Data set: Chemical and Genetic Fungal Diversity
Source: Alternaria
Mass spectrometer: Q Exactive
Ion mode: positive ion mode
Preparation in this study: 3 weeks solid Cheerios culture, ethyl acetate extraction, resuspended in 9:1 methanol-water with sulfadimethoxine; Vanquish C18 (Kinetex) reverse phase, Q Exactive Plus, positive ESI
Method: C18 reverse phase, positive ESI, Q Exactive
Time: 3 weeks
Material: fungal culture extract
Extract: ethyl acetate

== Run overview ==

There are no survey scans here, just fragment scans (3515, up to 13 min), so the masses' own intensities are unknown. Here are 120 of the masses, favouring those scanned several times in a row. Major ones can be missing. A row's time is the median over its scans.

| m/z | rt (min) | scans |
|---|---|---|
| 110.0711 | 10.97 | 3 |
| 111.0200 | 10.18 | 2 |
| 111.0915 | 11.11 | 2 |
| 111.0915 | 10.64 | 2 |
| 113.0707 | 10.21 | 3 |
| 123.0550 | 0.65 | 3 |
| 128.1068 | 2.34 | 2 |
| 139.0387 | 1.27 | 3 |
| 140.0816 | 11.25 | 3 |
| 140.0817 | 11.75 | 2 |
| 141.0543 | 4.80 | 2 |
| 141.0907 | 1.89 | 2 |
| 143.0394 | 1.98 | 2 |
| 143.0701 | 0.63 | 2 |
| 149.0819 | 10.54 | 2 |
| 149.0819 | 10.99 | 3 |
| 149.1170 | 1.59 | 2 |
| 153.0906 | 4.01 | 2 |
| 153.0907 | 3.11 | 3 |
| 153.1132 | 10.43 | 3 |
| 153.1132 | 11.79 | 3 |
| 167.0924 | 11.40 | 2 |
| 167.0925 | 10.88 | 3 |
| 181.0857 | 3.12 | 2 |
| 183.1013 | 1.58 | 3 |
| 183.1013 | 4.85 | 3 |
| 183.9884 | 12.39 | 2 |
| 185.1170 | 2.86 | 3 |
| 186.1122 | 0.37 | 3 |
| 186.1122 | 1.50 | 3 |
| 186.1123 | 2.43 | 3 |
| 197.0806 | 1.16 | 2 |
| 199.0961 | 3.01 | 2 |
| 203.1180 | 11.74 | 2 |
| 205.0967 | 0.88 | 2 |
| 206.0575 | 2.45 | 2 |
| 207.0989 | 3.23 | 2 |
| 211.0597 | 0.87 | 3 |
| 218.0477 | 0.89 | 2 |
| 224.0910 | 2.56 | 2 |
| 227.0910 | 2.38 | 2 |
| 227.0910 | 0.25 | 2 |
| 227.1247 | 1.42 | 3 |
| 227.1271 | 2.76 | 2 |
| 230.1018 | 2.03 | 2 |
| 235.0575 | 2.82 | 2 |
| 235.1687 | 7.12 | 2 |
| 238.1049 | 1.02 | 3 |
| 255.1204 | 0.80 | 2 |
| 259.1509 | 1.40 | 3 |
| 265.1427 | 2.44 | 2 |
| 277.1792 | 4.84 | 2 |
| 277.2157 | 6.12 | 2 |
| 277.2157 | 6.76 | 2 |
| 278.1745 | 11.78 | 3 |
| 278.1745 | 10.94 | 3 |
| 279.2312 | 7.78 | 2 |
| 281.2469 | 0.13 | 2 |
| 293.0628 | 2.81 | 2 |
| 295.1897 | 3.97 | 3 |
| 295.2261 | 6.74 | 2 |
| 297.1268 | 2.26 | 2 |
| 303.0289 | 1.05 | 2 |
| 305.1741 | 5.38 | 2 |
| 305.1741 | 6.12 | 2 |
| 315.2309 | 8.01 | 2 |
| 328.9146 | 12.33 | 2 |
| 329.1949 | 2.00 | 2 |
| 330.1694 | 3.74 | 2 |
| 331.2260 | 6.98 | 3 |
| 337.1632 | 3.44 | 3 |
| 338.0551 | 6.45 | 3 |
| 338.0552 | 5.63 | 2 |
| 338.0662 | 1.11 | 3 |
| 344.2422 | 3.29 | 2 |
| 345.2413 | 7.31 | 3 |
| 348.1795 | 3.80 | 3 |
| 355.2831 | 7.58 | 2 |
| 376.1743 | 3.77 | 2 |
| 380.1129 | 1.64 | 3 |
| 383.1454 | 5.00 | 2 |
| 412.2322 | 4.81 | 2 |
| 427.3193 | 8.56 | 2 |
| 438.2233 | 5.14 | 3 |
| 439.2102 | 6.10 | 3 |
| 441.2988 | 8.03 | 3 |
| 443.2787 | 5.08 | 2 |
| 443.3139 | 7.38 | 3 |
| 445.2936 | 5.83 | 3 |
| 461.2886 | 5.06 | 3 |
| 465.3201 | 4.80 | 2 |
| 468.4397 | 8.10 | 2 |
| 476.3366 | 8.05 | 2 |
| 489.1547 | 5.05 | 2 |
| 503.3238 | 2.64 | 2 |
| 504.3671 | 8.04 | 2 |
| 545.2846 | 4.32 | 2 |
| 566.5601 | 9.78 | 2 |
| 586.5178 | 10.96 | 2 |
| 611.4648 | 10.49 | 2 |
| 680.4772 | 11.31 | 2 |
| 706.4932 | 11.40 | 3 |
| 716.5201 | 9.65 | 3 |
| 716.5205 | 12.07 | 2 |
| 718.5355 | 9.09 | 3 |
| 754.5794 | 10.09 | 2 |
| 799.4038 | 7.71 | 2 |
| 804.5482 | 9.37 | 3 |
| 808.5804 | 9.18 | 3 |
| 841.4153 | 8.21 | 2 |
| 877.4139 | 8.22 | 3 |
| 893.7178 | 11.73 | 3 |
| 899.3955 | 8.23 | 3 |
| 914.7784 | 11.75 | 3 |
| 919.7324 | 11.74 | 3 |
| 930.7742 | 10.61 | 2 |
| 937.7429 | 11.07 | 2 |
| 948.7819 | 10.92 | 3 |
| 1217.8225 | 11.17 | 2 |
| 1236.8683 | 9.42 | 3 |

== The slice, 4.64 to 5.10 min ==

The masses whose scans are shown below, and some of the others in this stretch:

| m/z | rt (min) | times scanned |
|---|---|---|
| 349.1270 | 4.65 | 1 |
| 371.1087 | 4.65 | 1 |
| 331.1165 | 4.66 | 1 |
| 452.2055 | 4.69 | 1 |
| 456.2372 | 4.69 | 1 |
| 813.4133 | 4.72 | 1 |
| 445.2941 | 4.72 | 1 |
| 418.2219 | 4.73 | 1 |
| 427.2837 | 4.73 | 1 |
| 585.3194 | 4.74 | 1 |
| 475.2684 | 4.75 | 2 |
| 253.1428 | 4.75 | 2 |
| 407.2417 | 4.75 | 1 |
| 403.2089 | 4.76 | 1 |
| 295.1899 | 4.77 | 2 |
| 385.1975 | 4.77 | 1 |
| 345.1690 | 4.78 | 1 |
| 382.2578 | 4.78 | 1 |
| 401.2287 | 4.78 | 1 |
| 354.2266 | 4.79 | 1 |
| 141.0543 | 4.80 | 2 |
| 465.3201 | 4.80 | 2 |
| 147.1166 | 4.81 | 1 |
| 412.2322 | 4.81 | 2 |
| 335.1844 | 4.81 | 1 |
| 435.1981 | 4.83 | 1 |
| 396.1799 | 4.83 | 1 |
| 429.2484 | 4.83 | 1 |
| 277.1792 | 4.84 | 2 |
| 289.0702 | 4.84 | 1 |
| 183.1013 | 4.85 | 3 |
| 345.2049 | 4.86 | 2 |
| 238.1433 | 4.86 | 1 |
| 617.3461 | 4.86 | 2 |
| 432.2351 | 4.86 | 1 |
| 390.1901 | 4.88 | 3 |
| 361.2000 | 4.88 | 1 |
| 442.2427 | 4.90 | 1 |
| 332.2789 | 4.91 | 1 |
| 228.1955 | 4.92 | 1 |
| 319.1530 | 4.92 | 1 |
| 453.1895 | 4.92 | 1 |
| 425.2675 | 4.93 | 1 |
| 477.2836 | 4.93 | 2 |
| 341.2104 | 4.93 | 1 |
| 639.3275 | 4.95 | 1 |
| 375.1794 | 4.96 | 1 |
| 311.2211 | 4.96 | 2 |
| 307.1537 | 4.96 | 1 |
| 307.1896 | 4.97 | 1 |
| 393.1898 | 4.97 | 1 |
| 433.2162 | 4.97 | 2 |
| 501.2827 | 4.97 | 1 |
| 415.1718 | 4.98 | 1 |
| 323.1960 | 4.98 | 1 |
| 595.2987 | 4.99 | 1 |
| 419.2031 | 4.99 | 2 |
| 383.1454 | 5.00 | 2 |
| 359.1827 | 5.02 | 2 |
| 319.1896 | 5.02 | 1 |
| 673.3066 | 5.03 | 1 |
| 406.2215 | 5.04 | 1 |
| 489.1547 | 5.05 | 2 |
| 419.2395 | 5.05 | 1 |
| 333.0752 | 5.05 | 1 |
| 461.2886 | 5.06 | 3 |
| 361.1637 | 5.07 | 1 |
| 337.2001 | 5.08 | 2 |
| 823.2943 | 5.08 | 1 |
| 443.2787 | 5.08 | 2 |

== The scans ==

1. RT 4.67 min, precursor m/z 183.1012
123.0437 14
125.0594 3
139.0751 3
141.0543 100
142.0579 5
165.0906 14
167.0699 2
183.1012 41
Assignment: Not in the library, but it fragments like 2-Methyl-5-(prop-1-en-2-yl)cyclohex-3-enone (C=C(C)C1C=CC(C)C(=O)C1) offset by +31.9898 = +O2. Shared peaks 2, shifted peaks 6. So [M+H]+ of C10H14O3. Reads as two more oxygens. The link is tentative.

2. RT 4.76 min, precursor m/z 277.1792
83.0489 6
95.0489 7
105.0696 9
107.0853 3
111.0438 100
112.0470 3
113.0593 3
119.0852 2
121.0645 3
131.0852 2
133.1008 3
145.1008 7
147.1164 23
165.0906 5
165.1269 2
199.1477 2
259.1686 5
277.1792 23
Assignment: The ion is C17H25O3+. Confidence 0.99.

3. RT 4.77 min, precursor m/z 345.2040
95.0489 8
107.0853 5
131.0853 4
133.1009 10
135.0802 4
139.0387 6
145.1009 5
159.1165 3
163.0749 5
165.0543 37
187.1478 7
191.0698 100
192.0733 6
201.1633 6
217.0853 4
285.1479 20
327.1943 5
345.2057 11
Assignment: Best ion formula, uncertain: C21H29O4+. Confidence 0.76.

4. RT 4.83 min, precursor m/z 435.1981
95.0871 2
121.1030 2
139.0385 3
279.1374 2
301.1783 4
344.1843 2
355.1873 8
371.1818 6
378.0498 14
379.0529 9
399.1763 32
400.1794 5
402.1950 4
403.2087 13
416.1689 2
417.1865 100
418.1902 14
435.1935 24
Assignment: Ion C21H32NaO8+, likely [M+Na]+ of C21H32O8; structure open. Confidence 0.94.

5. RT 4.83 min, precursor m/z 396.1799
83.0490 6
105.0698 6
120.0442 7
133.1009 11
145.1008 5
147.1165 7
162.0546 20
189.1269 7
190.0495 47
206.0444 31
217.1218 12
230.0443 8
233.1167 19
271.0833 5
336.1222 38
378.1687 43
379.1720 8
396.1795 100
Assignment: Ion C23H26NO5+, likely [M+H]+ of C23H25NO5; structure open. Confidence 0.78.

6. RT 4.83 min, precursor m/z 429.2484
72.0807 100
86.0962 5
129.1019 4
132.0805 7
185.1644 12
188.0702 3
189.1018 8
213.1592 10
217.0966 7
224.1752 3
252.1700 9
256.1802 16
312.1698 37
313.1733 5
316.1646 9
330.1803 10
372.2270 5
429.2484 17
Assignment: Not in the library, but it fragments like Tentoxin (CC(C)CC1NC(=O)C(C)N(C)C(=O)CNC(=O)C(=Cc2ccccc2)N(C)C1=O) offset by +14.0157 = +CH2. (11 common, 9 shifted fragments) That gives C23H32N4O4 ([M+H]+). The formula is firmer than the structure.

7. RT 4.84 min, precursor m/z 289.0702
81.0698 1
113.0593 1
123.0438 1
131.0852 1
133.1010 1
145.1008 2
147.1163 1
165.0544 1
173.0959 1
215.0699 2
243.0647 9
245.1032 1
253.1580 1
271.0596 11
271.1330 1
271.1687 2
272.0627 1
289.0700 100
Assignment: Ion C15H13O6+, likely [M+H]+ of C15H12O6; structure open. Confidence 0.96.

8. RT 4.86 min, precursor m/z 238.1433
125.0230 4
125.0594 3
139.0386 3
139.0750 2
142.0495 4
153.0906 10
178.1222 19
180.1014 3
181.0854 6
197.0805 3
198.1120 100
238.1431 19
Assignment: The ion is C13H20NO3+. Confidence 1.00.

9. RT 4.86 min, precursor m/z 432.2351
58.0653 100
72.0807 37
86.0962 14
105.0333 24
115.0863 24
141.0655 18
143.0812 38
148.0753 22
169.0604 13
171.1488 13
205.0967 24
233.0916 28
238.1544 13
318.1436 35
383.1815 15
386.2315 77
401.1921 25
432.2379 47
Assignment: Neutral losses: CH5N to 401.1921. Best ion formula, uncertain: C24H34NO6+. This scan alone may not settle the call.

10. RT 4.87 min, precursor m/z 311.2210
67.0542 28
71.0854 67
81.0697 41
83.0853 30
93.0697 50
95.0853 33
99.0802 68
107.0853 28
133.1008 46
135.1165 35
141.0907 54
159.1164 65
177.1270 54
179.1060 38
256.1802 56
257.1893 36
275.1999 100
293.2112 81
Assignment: The ion is C18H31O4+. Confidence 1.00.

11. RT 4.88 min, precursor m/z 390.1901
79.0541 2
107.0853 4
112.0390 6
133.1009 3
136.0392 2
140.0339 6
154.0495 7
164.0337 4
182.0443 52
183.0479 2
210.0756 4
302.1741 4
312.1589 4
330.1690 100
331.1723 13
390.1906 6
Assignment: Ion C21H28NO6+, likely [M+H]+ of C21H27NO6; structure open. Confidence 0.91.

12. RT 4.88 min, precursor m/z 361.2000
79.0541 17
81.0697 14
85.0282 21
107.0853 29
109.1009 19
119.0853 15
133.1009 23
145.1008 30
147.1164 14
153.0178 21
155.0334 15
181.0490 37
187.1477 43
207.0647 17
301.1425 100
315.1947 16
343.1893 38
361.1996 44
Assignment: The ion is C21H29O5+. Confidence 0.99.

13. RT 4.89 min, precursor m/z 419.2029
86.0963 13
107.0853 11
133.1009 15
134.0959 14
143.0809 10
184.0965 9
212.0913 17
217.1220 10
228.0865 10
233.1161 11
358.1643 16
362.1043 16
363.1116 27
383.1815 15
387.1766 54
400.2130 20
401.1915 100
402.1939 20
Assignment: Neutral losses: H2O to 401.1915, CH4O to 387.1766, 2 H2O to 383.1815. Low-mass fragments fit 143.0809 C6H11N2O2+, 134.0959 C9H12N+, 133.1009 C10H13+, 107.0853 C8H11+, 86.0963 C5H12N+. Candidate ion formulas, none certain: C19H27N6O5+, score 0.54. Top candidate: [M+H]+ of C19H26N6O5.

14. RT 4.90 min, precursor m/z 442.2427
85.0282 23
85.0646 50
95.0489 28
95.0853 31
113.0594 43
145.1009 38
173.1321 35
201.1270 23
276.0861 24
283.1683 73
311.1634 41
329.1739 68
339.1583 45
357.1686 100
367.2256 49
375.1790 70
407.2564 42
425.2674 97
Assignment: Ion C22H36NO8+, likely [M+NH4]+ of C22H32O8; structure open. Confidence 0.97.
Candidates for C22H32O8 [M+NH4]+, with the chance of each: 21% Phoxalone, COC1C(O)C(O)C2OC1(O)CCC(=O)OC(c1ccccc1)C(O)C(C)CC2C | 79% not listed

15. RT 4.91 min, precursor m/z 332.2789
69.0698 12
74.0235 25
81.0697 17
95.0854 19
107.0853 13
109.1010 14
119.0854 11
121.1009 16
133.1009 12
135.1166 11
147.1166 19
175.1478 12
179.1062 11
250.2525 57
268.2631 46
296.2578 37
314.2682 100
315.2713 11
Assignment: Ion C18H38NO4+, likely [M+H]+ of C18H37NO4; structure open. Confidence 0.98.
Candidates for C18H37NO4 [M+H]+, with the chance of each: 6% 2-amino-3,4-dihydroxyoctadecanoic acid, CCCCCCCCCCCCCCC(O)C(O)C(N)C(=O)O | 4% Simplifungin, CCCCCCC(O)CCCCCCCCC(O)C(N)C(=O)O | 90% not listed

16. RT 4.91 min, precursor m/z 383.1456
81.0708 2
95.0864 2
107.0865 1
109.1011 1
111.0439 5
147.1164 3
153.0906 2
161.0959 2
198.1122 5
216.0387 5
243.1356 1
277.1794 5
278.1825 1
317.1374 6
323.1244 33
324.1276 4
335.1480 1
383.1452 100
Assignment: Ion C20H24NaO6+, likely [M+Na]+ of C20H24O6; structure open. Confidence 0.94.

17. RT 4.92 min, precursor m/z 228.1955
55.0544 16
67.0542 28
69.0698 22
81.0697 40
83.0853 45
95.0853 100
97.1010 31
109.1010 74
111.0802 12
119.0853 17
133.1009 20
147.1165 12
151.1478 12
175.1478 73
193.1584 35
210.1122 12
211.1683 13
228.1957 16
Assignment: The ion is C13H26NO2+. Confidence 1.00.

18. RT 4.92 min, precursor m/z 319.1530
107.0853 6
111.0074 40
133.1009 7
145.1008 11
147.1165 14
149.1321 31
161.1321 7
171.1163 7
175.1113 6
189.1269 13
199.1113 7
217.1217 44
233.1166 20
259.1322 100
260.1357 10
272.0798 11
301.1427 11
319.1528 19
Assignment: The ion is C18H23O5+. Confidence 0.99.

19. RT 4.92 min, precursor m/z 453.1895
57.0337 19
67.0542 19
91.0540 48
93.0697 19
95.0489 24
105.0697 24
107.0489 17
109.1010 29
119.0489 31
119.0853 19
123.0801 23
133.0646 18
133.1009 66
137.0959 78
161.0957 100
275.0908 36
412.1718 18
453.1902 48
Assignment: The ion is C26H29O7+. Confidence 0.99.

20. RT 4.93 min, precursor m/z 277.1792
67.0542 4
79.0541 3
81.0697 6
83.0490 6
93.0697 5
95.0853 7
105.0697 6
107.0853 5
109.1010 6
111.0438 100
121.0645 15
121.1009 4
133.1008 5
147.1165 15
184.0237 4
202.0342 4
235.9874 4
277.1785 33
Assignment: The ion is C17H25O3+. Confidence 0.99.

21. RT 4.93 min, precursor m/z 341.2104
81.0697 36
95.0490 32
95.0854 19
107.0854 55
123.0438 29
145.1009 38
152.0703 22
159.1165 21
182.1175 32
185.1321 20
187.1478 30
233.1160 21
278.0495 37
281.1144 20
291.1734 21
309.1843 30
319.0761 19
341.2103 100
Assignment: The ion is C22H29O3+. Confidence 1.00.

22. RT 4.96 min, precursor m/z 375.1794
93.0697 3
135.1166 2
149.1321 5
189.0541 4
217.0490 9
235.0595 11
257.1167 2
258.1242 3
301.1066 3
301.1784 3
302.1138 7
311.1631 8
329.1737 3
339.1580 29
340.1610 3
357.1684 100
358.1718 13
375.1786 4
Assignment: The ion is C21H27O6+. Confidence 1.00.

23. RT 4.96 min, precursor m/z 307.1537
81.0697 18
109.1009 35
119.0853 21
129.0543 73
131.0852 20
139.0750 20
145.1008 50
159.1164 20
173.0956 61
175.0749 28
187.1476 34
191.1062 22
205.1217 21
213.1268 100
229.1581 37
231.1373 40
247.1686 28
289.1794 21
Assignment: Neutral losses: C6H10O5 to 145.1008. Best ion formula, uncertain: C17H23O5+. Confidence 0.87.

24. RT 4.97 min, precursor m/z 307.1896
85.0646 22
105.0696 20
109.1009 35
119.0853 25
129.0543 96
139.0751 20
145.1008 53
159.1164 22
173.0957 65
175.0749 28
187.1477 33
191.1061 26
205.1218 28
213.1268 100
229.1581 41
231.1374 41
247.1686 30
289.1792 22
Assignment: The ion is C18H27O4+. Confidence 1.00.

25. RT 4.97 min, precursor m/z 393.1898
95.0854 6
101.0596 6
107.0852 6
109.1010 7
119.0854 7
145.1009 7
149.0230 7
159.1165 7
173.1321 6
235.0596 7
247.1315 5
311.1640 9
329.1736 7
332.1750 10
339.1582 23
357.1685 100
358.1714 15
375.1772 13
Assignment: Ion C21H29O7+, likely [M+H]+ of C21H28O7; structure open. Confidence 0.81.

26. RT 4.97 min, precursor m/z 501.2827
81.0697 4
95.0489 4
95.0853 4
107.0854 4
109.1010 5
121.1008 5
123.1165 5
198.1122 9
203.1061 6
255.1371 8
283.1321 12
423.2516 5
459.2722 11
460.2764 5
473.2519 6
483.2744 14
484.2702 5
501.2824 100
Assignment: Best ion formula, uncertain: C29H41O7+. Confidence 0.84.

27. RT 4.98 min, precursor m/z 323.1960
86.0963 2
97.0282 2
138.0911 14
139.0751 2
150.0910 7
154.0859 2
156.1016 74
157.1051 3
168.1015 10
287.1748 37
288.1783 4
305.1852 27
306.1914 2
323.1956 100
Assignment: Best ion formula, uncertain: C17H27N2O4+. Confidence 0.82.

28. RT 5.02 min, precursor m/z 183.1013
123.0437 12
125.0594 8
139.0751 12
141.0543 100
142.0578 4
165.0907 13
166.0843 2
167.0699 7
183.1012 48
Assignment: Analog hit: 2-Methyl-5-(prop-1-en-2-yl)cyclohex-3-enone | C=C(C)C1C=CC(C)C(=O)C1 | [M+H]+ | delta +31.9898 | +O2. (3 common, 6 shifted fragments) Ion C10H15O3+, neutral C10H14O3. Suggests two more oxygens. The link is tentative.

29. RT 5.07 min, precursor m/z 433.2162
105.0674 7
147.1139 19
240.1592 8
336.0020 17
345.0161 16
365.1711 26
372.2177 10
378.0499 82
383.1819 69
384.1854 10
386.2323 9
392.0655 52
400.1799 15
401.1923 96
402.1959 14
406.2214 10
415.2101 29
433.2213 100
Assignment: Ion C22H34NaO7+, likely [M+Na]+ of C22H34O7; structure open.

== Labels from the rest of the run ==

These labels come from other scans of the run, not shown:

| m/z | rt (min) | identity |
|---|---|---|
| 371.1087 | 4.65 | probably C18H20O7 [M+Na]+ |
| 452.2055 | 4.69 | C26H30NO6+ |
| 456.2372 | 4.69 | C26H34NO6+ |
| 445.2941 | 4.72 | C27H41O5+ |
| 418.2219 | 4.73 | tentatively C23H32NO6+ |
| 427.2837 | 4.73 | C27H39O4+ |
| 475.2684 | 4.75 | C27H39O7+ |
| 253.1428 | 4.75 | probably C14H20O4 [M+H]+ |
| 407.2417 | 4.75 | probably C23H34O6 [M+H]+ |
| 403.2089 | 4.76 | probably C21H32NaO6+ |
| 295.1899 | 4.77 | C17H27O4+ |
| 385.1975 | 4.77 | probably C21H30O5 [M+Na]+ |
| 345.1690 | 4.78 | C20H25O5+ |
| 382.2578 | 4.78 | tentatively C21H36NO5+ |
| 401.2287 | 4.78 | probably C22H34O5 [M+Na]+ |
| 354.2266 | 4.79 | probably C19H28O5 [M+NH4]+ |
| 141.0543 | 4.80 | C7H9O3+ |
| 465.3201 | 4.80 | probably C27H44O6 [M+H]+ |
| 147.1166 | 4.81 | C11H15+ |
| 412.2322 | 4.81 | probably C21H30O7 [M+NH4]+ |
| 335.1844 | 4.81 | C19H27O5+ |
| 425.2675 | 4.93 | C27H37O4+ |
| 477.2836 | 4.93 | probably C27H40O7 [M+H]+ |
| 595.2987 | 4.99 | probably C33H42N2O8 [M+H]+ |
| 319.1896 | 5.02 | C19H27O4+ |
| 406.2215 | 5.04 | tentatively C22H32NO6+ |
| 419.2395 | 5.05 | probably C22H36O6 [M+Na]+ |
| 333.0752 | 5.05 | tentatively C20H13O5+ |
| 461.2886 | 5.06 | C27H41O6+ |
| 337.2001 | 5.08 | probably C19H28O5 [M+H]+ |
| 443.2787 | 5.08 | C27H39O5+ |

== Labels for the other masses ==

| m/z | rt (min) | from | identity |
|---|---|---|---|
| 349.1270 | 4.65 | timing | probably [M+H]+ of the molecule that gives 371.1087 (C18H20O7) |
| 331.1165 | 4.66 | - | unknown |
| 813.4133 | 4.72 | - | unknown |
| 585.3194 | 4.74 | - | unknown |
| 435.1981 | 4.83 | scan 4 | probably C21H32O8 [M+Na]+ |
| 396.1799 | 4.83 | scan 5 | probably C23H25NO5 [M+H]+ |
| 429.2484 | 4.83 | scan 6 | probably C23H32N4O4 [M+H]+ |
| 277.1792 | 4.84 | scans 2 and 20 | C17H25O3+ |
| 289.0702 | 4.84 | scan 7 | probably C15H12O6 [M+H]+ |
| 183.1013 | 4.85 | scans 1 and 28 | probably C10H14O3 [M+H]+ |
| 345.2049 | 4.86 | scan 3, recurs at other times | tentatively C21H29O4+ (perhaps background, or a peak's tail) |
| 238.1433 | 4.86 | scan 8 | C13H20NO3+ |
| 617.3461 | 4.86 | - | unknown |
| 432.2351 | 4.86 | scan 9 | tentatively C24H34NO6+ |
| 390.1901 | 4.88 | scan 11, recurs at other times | probably C21H27NO6 [M+H]+ (perhaps background, or a peak's tail) |
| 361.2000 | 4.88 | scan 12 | C21H29O5+ |
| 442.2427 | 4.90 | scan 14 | probably C22H32O8 [M+NH4]+ |
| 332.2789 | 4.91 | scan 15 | probably C18H37NO4 [M+H]+ |
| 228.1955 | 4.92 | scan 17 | C13H26NO2+ |
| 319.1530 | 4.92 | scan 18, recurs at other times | C18H23O5+ (perhaps background, or a peak's tail) |
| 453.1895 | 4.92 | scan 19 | C26H29O7+ |
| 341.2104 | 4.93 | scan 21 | C22H29O3+ |
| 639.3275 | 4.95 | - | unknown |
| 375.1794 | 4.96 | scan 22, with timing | probably [M+H-H2O]+ of the molecule that gives 393.1898 (C21H28O7) |
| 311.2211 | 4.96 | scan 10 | C18H31O4+ |
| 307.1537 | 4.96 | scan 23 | tentatively C17H23O5+ |
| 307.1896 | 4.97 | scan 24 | C18H27O4+ |
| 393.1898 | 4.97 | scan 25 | probably C21H28O7 [M+H]+ |
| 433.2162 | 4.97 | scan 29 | probably C22H34O7 [M+Na]+ |
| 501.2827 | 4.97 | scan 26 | tentatively C29H41O7+ |
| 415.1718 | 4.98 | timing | probably [M+Na]+ of the molecule that gives 393.1898 (C21H28O7) |
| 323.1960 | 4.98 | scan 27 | tentatively C17H27N2O4+ |
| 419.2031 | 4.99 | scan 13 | unknown |
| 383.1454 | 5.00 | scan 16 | probably C20H24O6 [M+Na]+ |
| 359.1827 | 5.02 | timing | probably [M+Na]+ of the molecule that gives 337.2001 (C19H28O5) |
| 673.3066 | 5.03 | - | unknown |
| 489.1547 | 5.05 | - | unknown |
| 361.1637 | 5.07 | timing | probably [M+H]+ of the molecule that gives 383.1454 (C20H24O6) |
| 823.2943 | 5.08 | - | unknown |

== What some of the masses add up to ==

- At 4.65 min, 2 masses probably come from one molecule, C18H20O7: 371.1087 [M+Na]+ and 349.1270 [M+H]+.
- At 4.97 min, 3 masses probably come from one molecule, C21H28O7: 393.1898 [M+H]+, 415.1718 [M+Na]+ and 375.1794 [M+H-H2O]+.
- At 5.00 min, 2 masses probably come from one molecule, C20H24O6: 383.1454 [M+Na]+ and 361.1637 [M+H]+.
- At 5.08 min, 2 masses probably come from one molecule, C19H28O5: 337.2001 [M+H]+ and 359.1827 [M+Na]+.